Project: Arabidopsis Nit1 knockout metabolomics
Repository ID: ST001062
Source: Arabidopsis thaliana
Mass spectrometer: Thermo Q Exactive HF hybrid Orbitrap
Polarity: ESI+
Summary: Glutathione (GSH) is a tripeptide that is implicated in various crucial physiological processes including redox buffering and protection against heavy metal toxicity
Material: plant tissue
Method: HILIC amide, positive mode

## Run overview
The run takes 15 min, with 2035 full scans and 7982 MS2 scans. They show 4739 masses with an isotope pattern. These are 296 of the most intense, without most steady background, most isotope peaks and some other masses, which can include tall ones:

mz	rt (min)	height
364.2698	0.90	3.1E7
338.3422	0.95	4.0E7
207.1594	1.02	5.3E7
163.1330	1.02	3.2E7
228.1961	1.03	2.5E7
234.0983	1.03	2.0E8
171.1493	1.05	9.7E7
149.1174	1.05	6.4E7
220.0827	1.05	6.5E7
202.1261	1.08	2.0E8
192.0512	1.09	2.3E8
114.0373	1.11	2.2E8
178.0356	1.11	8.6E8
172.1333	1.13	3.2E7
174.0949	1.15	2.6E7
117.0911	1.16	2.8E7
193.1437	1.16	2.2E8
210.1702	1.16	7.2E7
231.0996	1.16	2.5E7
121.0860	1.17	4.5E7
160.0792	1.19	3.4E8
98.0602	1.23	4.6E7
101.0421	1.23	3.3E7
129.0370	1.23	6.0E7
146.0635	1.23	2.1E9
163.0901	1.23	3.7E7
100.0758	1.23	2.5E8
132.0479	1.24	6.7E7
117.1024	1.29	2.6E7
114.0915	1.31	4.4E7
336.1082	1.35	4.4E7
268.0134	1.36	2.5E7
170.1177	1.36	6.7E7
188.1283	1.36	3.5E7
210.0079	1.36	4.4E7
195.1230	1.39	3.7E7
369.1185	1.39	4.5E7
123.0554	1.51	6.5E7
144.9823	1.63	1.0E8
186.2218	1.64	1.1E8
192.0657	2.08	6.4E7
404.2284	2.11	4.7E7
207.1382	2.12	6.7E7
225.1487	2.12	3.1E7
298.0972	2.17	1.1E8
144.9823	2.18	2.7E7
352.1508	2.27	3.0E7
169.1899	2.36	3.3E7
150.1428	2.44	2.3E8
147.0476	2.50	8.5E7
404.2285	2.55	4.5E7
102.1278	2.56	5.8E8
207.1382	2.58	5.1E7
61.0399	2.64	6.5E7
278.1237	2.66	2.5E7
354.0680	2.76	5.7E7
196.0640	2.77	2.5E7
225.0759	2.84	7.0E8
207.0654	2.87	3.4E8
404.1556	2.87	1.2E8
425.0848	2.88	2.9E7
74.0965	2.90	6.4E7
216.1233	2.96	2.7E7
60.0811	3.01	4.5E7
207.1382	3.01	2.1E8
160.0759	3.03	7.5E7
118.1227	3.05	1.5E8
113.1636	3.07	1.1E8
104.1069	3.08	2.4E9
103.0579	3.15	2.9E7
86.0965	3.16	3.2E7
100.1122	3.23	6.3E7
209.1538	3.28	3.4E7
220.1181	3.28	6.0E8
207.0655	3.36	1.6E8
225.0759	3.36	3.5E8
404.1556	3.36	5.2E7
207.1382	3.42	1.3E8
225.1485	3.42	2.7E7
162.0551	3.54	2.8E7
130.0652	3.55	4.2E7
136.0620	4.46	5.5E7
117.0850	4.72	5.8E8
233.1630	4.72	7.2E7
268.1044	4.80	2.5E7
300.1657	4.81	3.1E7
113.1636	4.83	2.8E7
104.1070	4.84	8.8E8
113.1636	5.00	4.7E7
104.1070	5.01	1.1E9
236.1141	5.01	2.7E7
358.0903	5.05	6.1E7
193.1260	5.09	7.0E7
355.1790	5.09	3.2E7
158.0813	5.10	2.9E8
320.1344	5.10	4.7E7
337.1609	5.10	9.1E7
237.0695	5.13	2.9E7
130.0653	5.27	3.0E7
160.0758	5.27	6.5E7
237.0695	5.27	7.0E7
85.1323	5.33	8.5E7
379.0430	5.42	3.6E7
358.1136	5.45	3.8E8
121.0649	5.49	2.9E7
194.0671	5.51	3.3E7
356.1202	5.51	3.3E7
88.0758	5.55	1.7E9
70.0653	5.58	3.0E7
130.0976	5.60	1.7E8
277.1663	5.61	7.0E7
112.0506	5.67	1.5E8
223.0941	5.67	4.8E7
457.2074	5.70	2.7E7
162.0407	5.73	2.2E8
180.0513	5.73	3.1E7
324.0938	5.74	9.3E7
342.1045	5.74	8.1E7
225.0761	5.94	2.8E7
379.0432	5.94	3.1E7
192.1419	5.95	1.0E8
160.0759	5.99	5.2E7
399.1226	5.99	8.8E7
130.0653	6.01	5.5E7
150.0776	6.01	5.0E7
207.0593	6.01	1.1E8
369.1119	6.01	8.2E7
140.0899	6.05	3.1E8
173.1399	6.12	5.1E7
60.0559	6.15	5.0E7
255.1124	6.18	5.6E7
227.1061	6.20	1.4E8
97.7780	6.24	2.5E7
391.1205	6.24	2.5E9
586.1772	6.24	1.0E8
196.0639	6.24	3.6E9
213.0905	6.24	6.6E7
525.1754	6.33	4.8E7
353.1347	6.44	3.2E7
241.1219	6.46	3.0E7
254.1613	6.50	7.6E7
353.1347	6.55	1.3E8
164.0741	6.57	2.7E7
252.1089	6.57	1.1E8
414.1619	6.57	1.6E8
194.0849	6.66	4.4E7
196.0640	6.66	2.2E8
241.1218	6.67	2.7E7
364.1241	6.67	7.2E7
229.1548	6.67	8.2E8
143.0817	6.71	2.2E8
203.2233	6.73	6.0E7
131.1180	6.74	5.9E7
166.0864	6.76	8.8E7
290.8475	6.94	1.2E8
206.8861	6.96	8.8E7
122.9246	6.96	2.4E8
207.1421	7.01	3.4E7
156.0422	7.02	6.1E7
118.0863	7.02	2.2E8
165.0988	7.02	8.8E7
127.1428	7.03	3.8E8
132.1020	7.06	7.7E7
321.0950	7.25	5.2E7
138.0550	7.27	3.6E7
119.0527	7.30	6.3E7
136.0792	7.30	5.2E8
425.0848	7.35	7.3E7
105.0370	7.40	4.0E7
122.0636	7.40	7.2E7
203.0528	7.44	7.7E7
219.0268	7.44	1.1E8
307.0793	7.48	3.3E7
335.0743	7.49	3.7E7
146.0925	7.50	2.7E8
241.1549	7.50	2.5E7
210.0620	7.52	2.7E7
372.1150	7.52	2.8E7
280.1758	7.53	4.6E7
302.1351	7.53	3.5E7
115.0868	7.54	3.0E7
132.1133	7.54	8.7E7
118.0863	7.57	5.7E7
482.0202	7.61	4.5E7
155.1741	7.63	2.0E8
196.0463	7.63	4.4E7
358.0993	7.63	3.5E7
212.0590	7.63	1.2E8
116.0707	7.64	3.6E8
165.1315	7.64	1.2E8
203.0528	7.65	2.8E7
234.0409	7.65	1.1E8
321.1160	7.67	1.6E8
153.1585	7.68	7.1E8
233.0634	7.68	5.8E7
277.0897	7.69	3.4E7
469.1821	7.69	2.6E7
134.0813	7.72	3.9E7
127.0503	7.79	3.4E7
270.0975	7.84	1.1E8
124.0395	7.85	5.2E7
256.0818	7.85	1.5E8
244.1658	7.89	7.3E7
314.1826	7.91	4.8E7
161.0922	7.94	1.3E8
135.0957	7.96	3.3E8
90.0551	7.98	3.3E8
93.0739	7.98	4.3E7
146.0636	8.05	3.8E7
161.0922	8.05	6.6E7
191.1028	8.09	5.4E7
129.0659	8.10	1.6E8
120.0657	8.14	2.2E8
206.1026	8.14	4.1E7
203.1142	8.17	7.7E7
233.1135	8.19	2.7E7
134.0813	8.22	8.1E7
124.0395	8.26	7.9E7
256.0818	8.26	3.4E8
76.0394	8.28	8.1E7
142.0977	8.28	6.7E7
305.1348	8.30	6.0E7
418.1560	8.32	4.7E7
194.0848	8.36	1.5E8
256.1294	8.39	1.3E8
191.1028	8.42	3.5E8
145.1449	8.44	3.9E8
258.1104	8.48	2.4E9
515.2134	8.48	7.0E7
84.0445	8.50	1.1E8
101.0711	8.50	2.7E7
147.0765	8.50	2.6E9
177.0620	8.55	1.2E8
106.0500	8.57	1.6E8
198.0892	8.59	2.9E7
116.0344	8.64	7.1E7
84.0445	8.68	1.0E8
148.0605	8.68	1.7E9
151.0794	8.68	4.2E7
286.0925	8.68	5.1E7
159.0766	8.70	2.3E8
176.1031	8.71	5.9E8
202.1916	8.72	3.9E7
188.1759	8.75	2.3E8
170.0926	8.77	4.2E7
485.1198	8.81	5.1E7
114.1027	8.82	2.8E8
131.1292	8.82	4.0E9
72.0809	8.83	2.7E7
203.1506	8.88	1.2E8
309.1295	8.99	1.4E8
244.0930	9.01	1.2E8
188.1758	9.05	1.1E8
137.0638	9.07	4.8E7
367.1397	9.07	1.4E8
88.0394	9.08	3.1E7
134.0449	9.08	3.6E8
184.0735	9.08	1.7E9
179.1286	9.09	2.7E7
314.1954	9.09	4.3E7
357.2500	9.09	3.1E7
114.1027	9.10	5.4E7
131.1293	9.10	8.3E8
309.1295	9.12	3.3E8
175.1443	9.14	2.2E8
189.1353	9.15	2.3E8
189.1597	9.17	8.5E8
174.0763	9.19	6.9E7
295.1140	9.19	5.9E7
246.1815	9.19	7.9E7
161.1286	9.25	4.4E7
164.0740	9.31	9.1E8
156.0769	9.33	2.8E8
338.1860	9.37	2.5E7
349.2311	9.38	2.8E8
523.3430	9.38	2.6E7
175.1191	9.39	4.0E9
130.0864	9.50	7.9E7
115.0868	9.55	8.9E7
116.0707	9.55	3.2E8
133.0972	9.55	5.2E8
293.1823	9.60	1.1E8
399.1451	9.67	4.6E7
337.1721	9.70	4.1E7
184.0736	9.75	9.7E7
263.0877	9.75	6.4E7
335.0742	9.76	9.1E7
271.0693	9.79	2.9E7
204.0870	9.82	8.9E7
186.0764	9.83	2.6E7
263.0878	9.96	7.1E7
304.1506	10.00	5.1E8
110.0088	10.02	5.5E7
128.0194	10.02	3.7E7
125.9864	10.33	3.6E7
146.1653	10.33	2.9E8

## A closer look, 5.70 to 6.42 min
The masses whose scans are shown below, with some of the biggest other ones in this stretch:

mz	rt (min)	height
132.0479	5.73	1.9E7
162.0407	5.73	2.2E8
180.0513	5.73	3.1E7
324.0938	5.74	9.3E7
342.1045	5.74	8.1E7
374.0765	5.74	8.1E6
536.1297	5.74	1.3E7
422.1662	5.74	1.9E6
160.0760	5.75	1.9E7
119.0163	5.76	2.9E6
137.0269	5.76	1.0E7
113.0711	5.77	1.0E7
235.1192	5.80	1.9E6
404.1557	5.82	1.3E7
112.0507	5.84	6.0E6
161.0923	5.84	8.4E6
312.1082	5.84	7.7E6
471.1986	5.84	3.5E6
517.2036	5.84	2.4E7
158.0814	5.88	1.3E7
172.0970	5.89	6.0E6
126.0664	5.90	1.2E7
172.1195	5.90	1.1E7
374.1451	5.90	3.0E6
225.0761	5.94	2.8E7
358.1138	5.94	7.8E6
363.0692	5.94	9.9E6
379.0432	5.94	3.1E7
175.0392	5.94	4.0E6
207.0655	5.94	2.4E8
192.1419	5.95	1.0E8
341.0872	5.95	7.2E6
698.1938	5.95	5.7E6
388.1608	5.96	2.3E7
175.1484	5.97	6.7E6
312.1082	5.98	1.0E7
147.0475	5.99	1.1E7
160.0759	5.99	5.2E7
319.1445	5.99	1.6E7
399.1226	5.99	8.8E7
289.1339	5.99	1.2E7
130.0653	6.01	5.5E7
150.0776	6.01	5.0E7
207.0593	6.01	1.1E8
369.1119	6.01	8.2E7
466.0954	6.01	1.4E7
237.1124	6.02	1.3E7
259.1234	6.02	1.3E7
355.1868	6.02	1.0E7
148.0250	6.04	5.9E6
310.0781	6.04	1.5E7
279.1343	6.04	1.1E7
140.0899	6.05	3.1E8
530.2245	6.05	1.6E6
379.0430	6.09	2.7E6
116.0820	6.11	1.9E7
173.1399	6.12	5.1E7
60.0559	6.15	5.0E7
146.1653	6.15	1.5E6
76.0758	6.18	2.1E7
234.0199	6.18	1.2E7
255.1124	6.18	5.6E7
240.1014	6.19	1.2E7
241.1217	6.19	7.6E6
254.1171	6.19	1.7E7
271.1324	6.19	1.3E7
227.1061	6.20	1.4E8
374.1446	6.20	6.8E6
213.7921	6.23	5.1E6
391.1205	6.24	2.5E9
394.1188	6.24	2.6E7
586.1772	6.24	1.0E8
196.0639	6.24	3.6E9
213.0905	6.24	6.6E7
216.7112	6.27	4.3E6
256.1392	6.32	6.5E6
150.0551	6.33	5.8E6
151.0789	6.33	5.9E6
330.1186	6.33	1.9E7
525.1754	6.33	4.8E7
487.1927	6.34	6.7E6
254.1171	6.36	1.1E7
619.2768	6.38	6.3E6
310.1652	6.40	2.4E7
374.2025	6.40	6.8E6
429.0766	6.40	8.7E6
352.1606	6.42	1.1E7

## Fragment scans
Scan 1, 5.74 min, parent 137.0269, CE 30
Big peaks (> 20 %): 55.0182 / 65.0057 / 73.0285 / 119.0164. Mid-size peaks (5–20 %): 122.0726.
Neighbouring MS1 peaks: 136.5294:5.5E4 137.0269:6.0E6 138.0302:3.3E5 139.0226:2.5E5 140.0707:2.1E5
[M+H]+ of C4H8O3S, probably 3-methylsulfinylpropanoic acid, C[S+]([O-])CCC(=O)O.
Peak formulas, by exact mass: 55.0182 C3H3O+; 65.0057 CH5OS+ (C3H4O2 lost); 73.0285 C3H5O2+ (CH4OS lost); 119.0164 C4H7O2S+ (H2O lost)
Chance of each structure for C4H8O3S [M+H]+: 3-methylsulfinylpropanoic acid, C[S+]([O-])CCC(=O)O, p=72%; not listed, p=28%

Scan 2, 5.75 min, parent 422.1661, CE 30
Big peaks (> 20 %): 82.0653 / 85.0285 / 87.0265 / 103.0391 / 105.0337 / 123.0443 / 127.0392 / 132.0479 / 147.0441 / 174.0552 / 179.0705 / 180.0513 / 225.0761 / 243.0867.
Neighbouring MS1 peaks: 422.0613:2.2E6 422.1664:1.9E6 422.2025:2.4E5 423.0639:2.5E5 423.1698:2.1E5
Ion formula C17H28NO11+; adduct and structure open.
Peak formulas, by exact mass: 85.0285 C4H5O2+; 103.0391 C4H7O3+; 105.0337 C7H5O+; 123.0443 C7H7O2+; 127.0392 C6H7O3+; 147.0441 C9H7O2+; 174.0552 C10H8NO2+; 179.0705 C10H11O3+; 180.0513 C5H10NO6+; 225.0761 C11H13O5+ (C6H15NO6 lost); 243.0867 C11H15O6+ (C6H13NO5 lost)

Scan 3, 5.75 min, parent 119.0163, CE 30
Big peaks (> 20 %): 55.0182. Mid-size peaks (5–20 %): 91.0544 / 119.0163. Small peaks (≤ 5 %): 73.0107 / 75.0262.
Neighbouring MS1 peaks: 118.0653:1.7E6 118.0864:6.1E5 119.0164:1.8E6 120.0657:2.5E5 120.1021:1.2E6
Appears at about the same time as scan 1, and the two masses fit one molecule, C4H8O3S, as [M+H]+ there and [M+H-H2O]+ here. That would make the ion C4H7O2S+.
Peak formulas, by exact mass: 55.0182 C3H3O+ (CH4OS lost); 119.0163 precursor

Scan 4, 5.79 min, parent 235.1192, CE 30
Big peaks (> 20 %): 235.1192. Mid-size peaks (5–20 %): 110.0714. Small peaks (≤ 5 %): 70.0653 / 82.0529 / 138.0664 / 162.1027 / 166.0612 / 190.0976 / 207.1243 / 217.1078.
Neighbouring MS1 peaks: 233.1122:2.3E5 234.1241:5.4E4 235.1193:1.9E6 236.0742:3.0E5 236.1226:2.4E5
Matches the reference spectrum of Cyclo(his-pro). Formula C11H14N4O2, ion [M+H]+, structure O=C1NC(Cc2cnc[nH]2)C(=O)N2CCCC12.
Peak formulas, by exact mass: 70.0653 C4H8N+ (C7H7N3O2 lost); 110.0714 C5H8N3+ (C6H7NO2 lost); 138.0664 C6H8N3O+ (C5H7NO lost); 162.1027 C9H12N3+ (C2H3NO2 lost); 166.0612 C7H8N3O2+ (C4H7N lost); 190.0976 C10H12N3O+ (CH3NO lost); 207.1243 C10H15N4O+ (CO lost); 217.1078 C11H13N4O+ (H2O lost); 235.1192 precursor

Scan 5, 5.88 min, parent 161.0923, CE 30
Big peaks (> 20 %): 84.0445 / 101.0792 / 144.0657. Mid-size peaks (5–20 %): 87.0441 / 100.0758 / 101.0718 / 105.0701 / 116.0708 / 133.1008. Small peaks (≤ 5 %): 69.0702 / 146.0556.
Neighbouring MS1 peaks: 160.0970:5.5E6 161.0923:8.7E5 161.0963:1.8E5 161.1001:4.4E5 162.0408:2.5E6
Mass differences fit NH3 to 144.0657. Fragments with one fitting formula: 144.0657 C6H10NO3+, 116.0708 C5H10NO2+, 100.0758 C5H10NO+, 87.0441 C4H7O2+, 84.0445 C4H6NO+. No confident formula. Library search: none.

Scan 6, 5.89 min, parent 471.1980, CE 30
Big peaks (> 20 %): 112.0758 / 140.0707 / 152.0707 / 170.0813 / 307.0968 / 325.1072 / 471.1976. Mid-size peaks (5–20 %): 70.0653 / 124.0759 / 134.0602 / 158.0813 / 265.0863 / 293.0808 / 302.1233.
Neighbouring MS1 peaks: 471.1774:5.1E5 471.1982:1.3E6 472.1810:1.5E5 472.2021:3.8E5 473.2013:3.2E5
Tentative formulas, best first: C21H31N2O10+, score 0.83. If C21H31N2O10+: peaks explained: 325.1072 C19H17O5+, 307.0968 C19H15O4+, 302.1233 C13H20NO7+, 293.0808 C18H13O4+, 170.0813 C8H12NO3+, 158.0813 C7H12NO3+, 152.0707 C8H10NO2+, 140.0707 C7H10NO2+, 134.0602 C8H8NO+, 124.0759 C7H10NO+, 112.0758 C6H10NO+, 70.0653 C4H8N+. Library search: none.

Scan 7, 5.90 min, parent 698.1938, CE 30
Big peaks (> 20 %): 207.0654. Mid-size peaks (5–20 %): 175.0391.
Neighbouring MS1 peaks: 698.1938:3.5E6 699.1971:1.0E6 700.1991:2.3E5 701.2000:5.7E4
Likely formula C30H32O18 ([M+NH4]+, ion C30H36NO18+).
Peak formulas, by exact mass: 175.0391 C10H7O3+; 207.0654 C11H11O4+

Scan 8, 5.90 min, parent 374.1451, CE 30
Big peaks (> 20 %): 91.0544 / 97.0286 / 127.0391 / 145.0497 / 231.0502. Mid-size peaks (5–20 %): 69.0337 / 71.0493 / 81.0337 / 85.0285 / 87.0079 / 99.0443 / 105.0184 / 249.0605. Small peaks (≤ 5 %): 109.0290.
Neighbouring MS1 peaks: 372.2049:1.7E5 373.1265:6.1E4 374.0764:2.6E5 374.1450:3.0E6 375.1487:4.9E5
Tentatively O=C(O)CC(=O)OCC1OC(OCc2ccccc2)C(O)C(O)C1O or a related isomer (C16H20O9, [M+NH4]+). Class: Organooxygen compounds.
Peak formulas, by exact mass: 69.0337 C4H5O+; 71.0493 C4H7O+; 81.0337 C5H5O+; 85.0285 C4H5O2+; 87.0079 C3H3O3+; 91.0544 C7H7+; 97.0286 C5H5O2+; 99.0443 C5H7O2+; 105.0184 C3H5O4+; 109.0290 C6H5O2+; 127.0391 C6H7O3+; 145.0497 C6H9O4+; 231.0502 C9H11O7+ (C7H13NO2 lost); 249.0605 C9H13O8+ (C7H11NO lost)

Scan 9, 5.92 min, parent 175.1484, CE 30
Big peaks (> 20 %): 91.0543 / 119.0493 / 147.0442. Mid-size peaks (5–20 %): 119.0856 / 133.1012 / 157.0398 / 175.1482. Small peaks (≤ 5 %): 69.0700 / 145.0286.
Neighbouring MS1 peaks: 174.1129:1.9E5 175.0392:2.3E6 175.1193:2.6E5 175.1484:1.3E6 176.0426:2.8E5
Ion formula C13H19+; adduct and structure open. Some main peaks are unassigned, so the spectrum may be mixed. The spectrum may be mixed.

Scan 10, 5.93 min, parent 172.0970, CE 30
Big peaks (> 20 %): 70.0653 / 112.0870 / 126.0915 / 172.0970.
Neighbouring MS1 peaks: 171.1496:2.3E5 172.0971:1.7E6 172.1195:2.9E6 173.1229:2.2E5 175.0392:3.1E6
Likely formula C8H13NO3 ([M+H]+, ion C8H14NO3+). The spectrum may be mixed.
Peak formulas, by exact mass: 70.0653 C4H8N+ (C4H6O3 lost); 126.0915 C7H12NO+ (CH2O2 lost); 172.0970 precursor

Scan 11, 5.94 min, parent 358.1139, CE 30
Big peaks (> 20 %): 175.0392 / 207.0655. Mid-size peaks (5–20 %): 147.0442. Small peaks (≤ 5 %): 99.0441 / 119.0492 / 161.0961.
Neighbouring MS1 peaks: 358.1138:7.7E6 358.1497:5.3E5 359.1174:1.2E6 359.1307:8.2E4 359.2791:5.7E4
Tentatively Sinapoyl malate, COc1cc(C=CC(=O)OC(CC(=O)O)C(=O)O)cc(OC)c1O (C15H16O9, [M+NH4]+).
Peak formulas, by exact mass: 99.0441 C5H7O2+; 119.0492 C8H7O+; 147.0442 C9H7O2+; 161.0961 C11H13O+ (C4H7NO8 lost); 175.0392 C10H7O3+ (C5H13NO6 lost); 207.0655 C11H11O4+ (C4H9NO5 lost)
Chance of each structure for C15H16O9 [M+NH4]+: Sinapoyl malate, COc1cc(C=CC(=O)OC(CC(=O)O)C(=O)O)cc(OC)c1O, p=55%; not listed, p=45%

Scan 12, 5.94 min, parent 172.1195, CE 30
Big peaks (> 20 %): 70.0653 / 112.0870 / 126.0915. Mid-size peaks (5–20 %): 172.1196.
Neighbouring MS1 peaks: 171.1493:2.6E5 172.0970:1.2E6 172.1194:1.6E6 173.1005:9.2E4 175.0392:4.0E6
Ion formula probably C6H14N5O+. The call may need more than this one scan.
Peak formulas, by exact mass: 70.0653 C4H8N+ (C2H6N4O lost); 112.0870 C5H10N3+ (CH4N2O lost); 172.1196 precursor

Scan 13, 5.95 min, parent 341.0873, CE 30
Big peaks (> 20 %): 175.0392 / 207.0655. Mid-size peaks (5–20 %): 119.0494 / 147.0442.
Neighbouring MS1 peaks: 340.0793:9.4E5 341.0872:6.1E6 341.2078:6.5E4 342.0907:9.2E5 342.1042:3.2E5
Comes out with scan 11, and the two masses fit one molecule, C15H16O9, as [M+NH4]+ there and [M+H]+ here. Level 3: C15H16O9 | [M+H]+ | Sinapoyl malate or isomer | COc1cc(C=CC(=O)OC(CC(=O)O)C(=O)O)cc(OC)c1O.
Peak formulas, by exact mass: 119.0494 C8H7O+; 147.0442 C9H7O2+ (C6H10O7 lost); 175.0392 C10H7O3+ (C5H10O6 lost); 207.0655 C11H11O4+ (C4H6O5 lost)

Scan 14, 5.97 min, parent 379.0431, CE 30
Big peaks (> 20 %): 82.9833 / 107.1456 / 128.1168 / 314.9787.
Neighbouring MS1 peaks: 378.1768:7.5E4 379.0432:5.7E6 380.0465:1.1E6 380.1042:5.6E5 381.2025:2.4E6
Elutes with scan 11, and together they fit one molecule, C15H16O9, as [M+NH4]+ there and [M+K]+ here. So this ion is probably C15H16KO9+.

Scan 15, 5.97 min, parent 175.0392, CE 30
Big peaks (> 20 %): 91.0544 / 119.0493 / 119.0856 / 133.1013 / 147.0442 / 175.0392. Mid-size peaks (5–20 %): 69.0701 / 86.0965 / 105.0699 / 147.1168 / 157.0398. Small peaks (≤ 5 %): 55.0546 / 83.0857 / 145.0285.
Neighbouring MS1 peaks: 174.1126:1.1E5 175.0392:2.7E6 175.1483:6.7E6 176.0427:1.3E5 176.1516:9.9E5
Comes out with scan 11, which has this ion among its fragments, so it may be a piece formed before the scan. Without that clue: Mass differences fit CO to 147.0442. No confident formula. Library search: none. The spectrum may be mixed.

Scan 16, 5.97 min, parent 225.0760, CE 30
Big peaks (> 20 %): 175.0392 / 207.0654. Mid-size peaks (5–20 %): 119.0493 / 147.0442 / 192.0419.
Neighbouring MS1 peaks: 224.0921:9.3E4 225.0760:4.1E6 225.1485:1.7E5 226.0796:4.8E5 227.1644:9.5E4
Level 2: Sinapic acid | C11H12O5 | [M+H]+ | COc1cc(C=CC(=O)O)cc(OC)c1O.
Peak formulas, by exact mass: 119.0493 C8H7O+ (C3H6O4 lost); 147.0442 C9H7O2+ coumaroyl acylium; 175.0392 C10H7O3+; 192.0419 C10H8O4+•; 207.0654 C11H11O4+ (H2O lost)

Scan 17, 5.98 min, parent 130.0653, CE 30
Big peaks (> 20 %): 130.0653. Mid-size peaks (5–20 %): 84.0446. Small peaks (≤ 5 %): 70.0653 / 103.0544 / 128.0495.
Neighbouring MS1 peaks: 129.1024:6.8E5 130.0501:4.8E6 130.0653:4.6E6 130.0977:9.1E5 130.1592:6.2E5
Ion formula C9H8N+; adduct and structure open. This scan alone may not settle the call. The spectrum may be mixed.

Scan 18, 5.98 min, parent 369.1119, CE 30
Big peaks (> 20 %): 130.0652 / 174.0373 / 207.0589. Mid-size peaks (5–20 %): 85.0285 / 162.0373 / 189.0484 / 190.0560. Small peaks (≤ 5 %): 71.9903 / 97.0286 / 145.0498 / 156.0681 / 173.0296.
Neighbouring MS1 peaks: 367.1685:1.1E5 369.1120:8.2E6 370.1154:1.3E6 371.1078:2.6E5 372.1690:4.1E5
[M+H]+ of C16H20N2O6S, probably 3-Indolylmethyldesulfoglucosinolate, OCC1OC(SC(Cc2c[nH]c3ccccc23)=NO)C(O)C(O)C1O.
Peak formulas, by exact mass: 71.9903 C2H2NS+; 85.0285 C4H5O2+; 130.0652 C9H8N+ indolylmethyl (quinolinium); 162.0373 C9H8NS+; 174.0373 C10H8NS+ (C6H13NO6 lost); 189.0484 C10H9N2S+ (C6H12O6 lost); 190.0560 C10H10N2S+•; 207.0589 C10H11N2OS+ (*SC(Cc1c[nH]c2ccccc12)=NO)
Chance of each structure for C16H20N2O6S [M+H]+: 3-Indolylmethyldesulfoglucosinolate, OCC1OC(SC(Cc2c[nH]c3ccccc23)=NO)C(O)C(O)C1O, p=78%; not listed, p=22%

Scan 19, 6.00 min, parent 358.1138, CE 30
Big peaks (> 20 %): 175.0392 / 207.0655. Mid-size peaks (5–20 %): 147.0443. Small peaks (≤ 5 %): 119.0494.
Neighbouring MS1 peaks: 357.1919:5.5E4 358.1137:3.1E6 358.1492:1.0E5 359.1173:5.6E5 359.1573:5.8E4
Tentatively Sinapoyl malate, COc1cc(C=CC(=O)OC(CC(=O)O)C(=O)O)cc(OC)c1O (C15H16O9, [M+NH4]+).
Peak formulas, by exact mass: 147.0443 C9H7O2+; 175.0392 C10H7O3+ (C5H13NO6 lost); 207.0655 C11H11O4+ (C4H9NO5 lost)
Chance of each structure for C15H16O9 [M+NH4]+: Sinapoyl malate, COc1cc(C=CC(=O)OC(CC(=O)O)C(=O)O)cc(OC)c1O, p=55%; not listed, p=45%

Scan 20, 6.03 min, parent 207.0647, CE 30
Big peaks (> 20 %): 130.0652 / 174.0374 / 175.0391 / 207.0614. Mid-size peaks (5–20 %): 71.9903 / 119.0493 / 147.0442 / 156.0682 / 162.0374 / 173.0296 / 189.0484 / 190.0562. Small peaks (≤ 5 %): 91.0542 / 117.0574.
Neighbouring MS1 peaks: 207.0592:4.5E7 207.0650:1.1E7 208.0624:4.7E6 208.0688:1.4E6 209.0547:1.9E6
Appears at about the same time as scan 16, and together they fit one molecule, C11H12O5, as [M+H]+ there and [M+H-H2O]+ here. So this ion is probably C11H11O4+.

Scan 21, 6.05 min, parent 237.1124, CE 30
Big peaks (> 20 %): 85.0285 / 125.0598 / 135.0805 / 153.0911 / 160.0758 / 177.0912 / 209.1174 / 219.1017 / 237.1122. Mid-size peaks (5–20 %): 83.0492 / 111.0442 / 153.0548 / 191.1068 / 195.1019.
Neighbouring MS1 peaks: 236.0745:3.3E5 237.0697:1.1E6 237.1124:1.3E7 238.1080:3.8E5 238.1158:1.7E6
Likely formula C13H16O4 ([M+H]+, ion C13H17O4+).
Peak formulas, by exact mass: 83.0492 C5H7O+ (C8H10O3 lost); 85.0285 C4H5O2+ (C9H12O2 lost); 111.0442 C6H7O2+ (C7H10O2 lost); 125.0598 C7H9O2+ (C6H8O2 lost); 135.0805 C9H11O+ (C4H6O3 lost); 153.0548 C8H9O3+ (C5H8O lost); 153.0911 C9H13O2+ (C4H4O2 lost); 177.0912 C11H13O2+ (C2H4O2 lost); 191.1068 C12H15O2+ (CH2O2 lost); 195.1019 C11H15O3+ (C2H2O lost); 209.1174 C12H17O3+ (CO lost); 219.1017 C13H15O3+ (H2O lost); 237.1122 precursor
Chance of each structure for C13H16O4 [M+H]+: CC1(C)CC(=O)C2=C(C1)OC1OC(=O)CC21C, p=5%; CC1(C)CC(=O)C2=C(C1)OC1(C)OC(=O)CC21, p=5%; not listed, p=90%

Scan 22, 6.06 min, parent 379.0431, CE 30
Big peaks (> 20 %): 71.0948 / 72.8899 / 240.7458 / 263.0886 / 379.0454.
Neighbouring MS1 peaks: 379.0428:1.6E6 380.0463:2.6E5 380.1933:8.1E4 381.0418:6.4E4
Ion formula C15H16KO9+; adduct and structure open. This ion alone may not settle the call.

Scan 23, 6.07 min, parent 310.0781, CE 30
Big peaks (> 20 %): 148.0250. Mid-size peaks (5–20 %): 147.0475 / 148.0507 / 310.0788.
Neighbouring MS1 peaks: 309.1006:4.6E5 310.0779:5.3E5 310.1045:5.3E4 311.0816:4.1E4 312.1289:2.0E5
Ion formula probably C11H20NO5S2+.
Peak formulas, by exact mass: 147.0475 C6H11O2S+ (C5H9NO3S lost); 148.0250 C5H10NS2+ (C6H10O5 lost); 310.0788 precursor
Chance of each structure for C11H19NO5S2 [M+H]+: CSC=CCC(=N)SC1OC(CO)C(O)C(O)C1O (in silico), p=12%; not listed, p=88%

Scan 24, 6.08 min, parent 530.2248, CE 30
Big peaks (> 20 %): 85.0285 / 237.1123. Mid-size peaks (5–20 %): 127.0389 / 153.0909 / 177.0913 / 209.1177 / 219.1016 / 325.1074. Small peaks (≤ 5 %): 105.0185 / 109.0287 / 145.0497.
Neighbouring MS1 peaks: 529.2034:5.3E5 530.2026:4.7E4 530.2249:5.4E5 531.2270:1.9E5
Fragments with one fitting formula: 127.0389 C6H7O3+, 85.0285 C4H5O2+. No confident formula. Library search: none.

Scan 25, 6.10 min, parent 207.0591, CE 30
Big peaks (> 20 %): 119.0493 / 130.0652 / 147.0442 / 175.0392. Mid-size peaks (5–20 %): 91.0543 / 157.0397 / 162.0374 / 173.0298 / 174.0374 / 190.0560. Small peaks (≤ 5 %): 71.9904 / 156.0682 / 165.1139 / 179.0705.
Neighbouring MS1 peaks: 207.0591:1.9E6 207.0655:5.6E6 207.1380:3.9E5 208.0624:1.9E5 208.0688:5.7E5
Elutes with scan 18, which has this ion among its fragments, so it may be a piece broken off in the ion source. Going by this scan only: Ion formula C10H11N2OS+; adduct and structure open. This scan alone may not settle the call. The spectrum may be mixed.

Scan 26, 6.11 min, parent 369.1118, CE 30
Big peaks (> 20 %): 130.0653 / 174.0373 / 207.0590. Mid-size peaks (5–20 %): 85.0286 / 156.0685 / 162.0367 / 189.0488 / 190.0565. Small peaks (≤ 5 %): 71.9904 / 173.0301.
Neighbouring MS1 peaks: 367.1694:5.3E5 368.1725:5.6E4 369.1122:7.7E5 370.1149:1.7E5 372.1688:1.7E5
[M+H]+ of C16H20N2O6S, probably 3-Indolylmethyldesulfoglucosinolate, OCC1OC(SC(Cc2c[nH]c3ccccc23)=NO)C(O)C(O)C1O.
Peak formulas, by exact mass: 71.9904 C2H2NS+; 85.0286 C4H5O2+; 130.0653 C9H8N+ indolylmethyl (quinolinium); 162.0367 C9H8NS+; 174.0373 C10H8NS+ (C6H13NO6 lost); 189.0488 C10H9N2S+ (C6H12O6 lost); 190.0565 C10H10N2S+•; 207.0590 C10H11N2OS+ (*SC(Cc1c[nH]c2ccccc12)=NO)
Chance of each structure for C16H20N2O6S [M+H]+: 3-Indolylmethyldesulfoglucosinolate, OCC1OC(SC(Cc2c[nH]c3ccccc23)=NO)C(O)C(O)C1O, p=78%; not listed, p=22%

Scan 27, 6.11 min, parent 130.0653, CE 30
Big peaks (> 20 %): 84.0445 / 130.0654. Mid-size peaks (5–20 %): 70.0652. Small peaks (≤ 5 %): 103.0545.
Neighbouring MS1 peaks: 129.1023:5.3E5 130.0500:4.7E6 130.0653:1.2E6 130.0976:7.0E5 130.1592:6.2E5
Appears at about the same time as scan 18, whose fragments include this mass, so it may be a piece broken off in the ion source. Going by this scan only: Ion formula C9H8N+; adduct and structure open. This scan alone may not settle the call. The spectrum may be mixed.

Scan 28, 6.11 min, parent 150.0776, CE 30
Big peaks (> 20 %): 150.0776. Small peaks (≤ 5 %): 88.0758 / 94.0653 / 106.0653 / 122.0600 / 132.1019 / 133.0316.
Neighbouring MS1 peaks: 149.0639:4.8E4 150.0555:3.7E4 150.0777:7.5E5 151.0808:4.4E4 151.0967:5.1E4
Ion formula C6H8N5+; adduct and structure open. This scan alone may not settle the call.

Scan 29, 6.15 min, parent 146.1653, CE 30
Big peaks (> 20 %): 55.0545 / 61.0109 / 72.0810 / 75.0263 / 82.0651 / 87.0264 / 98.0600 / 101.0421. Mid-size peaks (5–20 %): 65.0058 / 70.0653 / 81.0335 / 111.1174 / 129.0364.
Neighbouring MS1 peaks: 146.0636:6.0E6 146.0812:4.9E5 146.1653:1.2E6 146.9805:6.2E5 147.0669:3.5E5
Likely spermidine, NCCCCNCCCN or a close isomer (C7H19N3, [M+H]+). Some main peaks are unassigned, so the spectrum may be mixed. The spectrum may be mixed.

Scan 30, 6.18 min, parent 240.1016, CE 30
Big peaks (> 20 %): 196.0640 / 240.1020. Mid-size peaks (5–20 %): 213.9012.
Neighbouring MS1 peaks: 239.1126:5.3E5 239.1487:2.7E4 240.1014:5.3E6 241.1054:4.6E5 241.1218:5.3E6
Tentative formulas, best first: C7H18N3O4S+, score 0.75. If right, neutral C7H17N3O4S, [M+H]+. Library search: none.

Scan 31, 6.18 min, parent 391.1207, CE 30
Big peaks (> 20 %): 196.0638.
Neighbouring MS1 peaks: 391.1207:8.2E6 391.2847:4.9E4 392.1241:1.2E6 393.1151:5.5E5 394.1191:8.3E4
[2M+H]+ of C6H13NO4S, probably MES, O=S(=O)(O)CCN1CCOCC1. This ion alone may not settle the call.
Peak formulas, by exact mass: 196.0638 C6H14NO4S+ (C6H13NO4S lost)

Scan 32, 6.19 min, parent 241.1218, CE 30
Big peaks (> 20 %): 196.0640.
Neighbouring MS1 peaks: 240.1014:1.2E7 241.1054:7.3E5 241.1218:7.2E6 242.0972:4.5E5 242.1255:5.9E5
Ion formula probably C8H21N2O4S+. This scan alone may not settle the call.
Peak formulas, by exact mass: 196.0640 C6H14NO4S+ (C2H7N lost)

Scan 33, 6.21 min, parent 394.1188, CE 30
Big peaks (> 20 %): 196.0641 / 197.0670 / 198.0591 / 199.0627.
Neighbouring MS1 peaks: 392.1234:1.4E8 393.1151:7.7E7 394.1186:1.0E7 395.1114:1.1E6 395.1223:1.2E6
No confident formula. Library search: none.

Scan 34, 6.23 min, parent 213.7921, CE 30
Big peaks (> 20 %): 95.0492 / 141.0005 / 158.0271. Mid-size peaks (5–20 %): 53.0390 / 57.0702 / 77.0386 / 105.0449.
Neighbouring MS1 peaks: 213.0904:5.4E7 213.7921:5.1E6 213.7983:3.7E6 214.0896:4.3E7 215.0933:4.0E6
No confident formula. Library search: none. The spectrum may be mixed.

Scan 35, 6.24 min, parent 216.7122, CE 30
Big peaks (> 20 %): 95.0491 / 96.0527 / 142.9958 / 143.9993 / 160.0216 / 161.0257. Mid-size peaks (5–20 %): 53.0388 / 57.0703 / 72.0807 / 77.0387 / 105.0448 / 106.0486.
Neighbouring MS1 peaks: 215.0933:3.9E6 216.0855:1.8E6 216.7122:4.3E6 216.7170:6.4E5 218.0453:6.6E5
No confident formula. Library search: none.

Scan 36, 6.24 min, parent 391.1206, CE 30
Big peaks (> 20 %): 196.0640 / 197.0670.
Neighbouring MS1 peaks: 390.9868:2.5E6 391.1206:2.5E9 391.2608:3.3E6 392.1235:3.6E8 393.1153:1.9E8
Ion formula probably C12H27N2O8S2+.
Peak formulas, by exact mass: 196.0640 C6H14NO4S+ (C6H13NO4S lost); 197.0670 C7H17O2S2+ (C5H10N2O6 lost)

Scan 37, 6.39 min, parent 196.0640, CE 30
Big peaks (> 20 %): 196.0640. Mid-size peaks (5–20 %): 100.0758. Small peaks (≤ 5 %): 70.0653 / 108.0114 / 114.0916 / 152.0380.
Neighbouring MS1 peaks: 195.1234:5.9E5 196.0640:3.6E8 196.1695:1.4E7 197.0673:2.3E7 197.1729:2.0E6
This mass peaks at the same time as that of scan 31, and the two masses fit one molecule, C6H13NO4S, as [2M+H]+ there and [M+H]+ here. [M+H]+, C6H13NO4S, O=S(=O)(O)CCN1CCOCC1, MES [level 2] Isomers are not excluded.
Peak formulas, by exact mass: 70.0653 C4H8N+ (C2H6O4S lost); 100.0758 C5H10NO+ methylene-morpholinium; 108.0114 C2H6NO2S+ (C4H8O2 lost); 114.0916 C6H12NO+ (*CCN1CCOCC1); 152.0380 C4H10NO3S+ (C2H4O lost); 196.0640 precursor

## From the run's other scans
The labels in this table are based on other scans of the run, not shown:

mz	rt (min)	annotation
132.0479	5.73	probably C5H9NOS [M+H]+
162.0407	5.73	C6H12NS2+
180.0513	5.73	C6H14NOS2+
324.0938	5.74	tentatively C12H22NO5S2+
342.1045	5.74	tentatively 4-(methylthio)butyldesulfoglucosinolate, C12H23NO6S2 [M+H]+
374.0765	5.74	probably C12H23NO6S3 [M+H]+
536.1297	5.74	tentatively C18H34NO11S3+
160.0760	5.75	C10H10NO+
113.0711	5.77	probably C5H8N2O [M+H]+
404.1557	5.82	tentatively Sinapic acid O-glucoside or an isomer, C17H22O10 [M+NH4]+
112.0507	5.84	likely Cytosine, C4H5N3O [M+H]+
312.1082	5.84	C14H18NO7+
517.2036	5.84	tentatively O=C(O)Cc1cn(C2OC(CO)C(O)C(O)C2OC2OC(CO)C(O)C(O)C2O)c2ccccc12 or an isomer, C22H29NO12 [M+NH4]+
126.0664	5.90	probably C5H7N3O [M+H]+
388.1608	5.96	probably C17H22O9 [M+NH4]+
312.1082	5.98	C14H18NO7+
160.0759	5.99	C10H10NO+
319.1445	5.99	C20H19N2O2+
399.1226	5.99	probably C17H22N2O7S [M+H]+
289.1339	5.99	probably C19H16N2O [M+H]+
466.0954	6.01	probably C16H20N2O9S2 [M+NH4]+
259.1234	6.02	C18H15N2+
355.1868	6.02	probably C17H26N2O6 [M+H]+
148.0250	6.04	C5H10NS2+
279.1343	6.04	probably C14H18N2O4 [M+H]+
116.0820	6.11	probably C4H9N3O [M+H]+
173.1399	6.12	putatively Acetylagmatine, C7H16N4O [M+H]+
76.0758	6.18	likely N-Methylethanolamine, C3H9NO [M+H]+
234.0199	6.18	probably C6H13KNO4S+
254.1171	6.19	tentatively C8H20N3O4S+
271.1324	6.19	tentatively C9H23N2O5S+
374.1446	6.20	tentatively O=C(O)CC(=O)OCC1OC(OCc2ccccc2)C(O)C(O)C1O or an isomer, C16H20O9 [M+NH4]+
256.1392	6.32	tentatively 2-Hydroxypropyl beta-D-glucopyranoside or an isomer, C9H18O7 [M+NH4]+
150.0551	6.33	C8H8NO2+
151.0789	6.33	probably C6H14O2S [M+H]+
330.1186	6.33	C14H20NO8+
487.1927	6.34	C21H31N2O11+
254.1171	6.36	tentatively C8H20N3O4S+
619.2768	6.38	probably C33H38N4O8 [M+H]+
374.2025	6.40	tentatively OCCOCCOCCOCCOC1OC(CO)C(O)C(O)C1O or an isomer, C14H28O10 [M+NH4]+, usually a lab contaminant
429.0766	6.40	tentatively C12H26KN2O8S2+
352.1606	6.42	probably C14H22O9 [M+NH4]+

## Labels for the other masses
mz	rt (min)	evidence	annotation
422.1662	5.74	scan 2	C17H28NO11+
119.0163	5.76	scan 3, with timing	probably [M+H-H2O]+ of the molecule that gives 137.0269 (likely 3-methylsulfinylpropanoic acid)
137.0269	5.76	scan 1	likely 3-methylsulfinylpropanoic acid, C4H8O3S [M+H]+
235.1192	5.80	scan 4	putatively Cyclo(his-pro), C11H14N4O2 [M+H]+
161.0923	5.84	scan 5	no label
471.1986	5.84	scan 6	no label
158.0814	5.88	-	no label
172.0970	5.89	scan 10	probably C8H13NO3 [M+H]+ (the spectrum may be mixed)
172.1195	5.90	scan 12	tentatively C6H14N5O+
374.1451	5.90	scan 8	tentatively O=C(O)CC(=O)OCC1OC(OCc2ccccc2)C(O)C(O)C1O or an isomer, C16H20O9 [M+NH4]+
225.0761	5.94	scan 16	putatively Sinapic acid, C11H12O5 [M+H]+
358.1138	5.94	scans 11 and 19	tentatively Sinapoyl malate, C15H16O9 [M+NH4]+
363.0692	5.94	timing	probably [M+Na]+ of the molecule that gives 358.1138 (tentatively Sinapoyl malate)
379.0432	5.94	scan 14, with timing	probably [M+K]+ of the molecule that gives 358.1138 (tentatively Sinapoyl malate)
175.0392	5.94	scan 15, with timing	probably an in-source fragment of the molecule that gives 225.0761 (putatively Sinapic acid)
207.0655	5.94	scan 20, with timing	probably [M+H-H2O]+ of the molecule that gives 225.0761 (putatively Sinapic acid)
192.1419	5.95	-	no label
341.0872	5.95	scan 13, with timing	probably [M+H]+ of the molecule that gives 358.1138 (tentatively Sinapoyl malate)
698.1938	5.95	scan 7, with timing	probably [2M+NH4]+ of the molecule that gives 358.1138 (tentatively Sinapoyl malate)
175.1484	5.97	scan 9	probably C13H19+ (the spectrum may be mixed)
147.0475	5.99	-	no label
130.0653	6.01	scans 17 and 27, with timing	C9H8N+, probably an in-source fragment of the molecule that gives 369.1119 (likely 3-Indolylmethyldesulfoglucosinolate)
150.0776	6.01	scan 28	probably C6H8N5+
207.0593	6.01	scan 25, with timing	C10H11N2OS+, probably an in-source fragment of the molecule that gives 369.1119 (likely 3-Indolylmethyldesulfoglucosinolate)
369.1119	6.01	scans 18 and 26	likely 3-Indolylmethyldesulfoglucosinolate, C16H20N2O6S [M+H]+
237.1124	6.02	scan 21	probably C13H16O4 [M+H]+
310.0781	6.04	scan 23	tentatively C11H20NO5S2+
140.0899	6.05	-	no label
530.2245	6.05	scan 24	no label
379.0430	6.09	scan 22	probably C15H16KO9+
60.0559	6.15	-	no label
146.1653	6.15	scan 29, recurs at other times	likely spermidine or an isomer, C7H19N3 [M+H]+ (the spectrum may be mixed) (perhaps background, or a peak's tail)
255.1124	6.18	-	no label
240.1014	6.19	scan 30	no label
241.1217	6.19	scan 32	tentatively C8H21N2O4S+
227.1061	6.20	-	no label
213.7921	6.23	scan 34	no label
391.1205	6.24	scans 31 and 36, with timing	probably [2M+H]+ of the molecule that gives 196.0639 (putatively MES), usually a lab contaminant
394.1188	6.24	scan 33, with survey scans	probably an isotope peak of 391.1205
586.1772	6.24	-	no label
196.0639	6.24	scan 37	putatively MES, C6H13NO4S [M+H]+, usually a lab contaminant
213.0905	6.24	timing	probably [M+NH4]+ of the molecule that gives 196.0639 (putatively MES), usually a lab contaminant
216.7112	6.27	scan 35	no label
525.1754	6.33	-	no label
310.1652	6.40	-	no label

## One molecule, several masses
- At 5.76 min, 2 masses probably come from one molecule, likely 3-methylsulfinylpropanoic acid (C4H8O3S): 137.0269 [M+H]+ and 119.0163 [M+H-H2O]+.
- At 5.94 min, 3 masses probably come from one molecule, putatively Sinapic acid (C11H12O5): 225.0761 [M+H]+, 207.0655 [M+H-H2O]+ and 175.0392 fragment.
- At 5.94 min, 5 masses probably come from one molecule, tentatively Sinapoyl malate (C15H16O9): 358.1138 [M+NH4]+, 341.0872 [M+H]+, 363.0692 [M+Na]+, 379.0432 [M+K]+ and 698.1938 [2M+NH4]+.
- At 6.01 min, 3 masses probably come from one molecule, likely 3-Indolylmethyldesulfoglucosinolate (C16H20N2O6S): 369.1119 [M+H]+, 130.0653 fragment and 207.0593 fragment.
- At 6.24 min, 3 masses probably come from one molecule, putatively MES (C6H13NO4S), usually a lab contaminant: 196.0639 [M+H]+, 213.0905 [M+NH4]+ and 391.1205 [2M+H]+.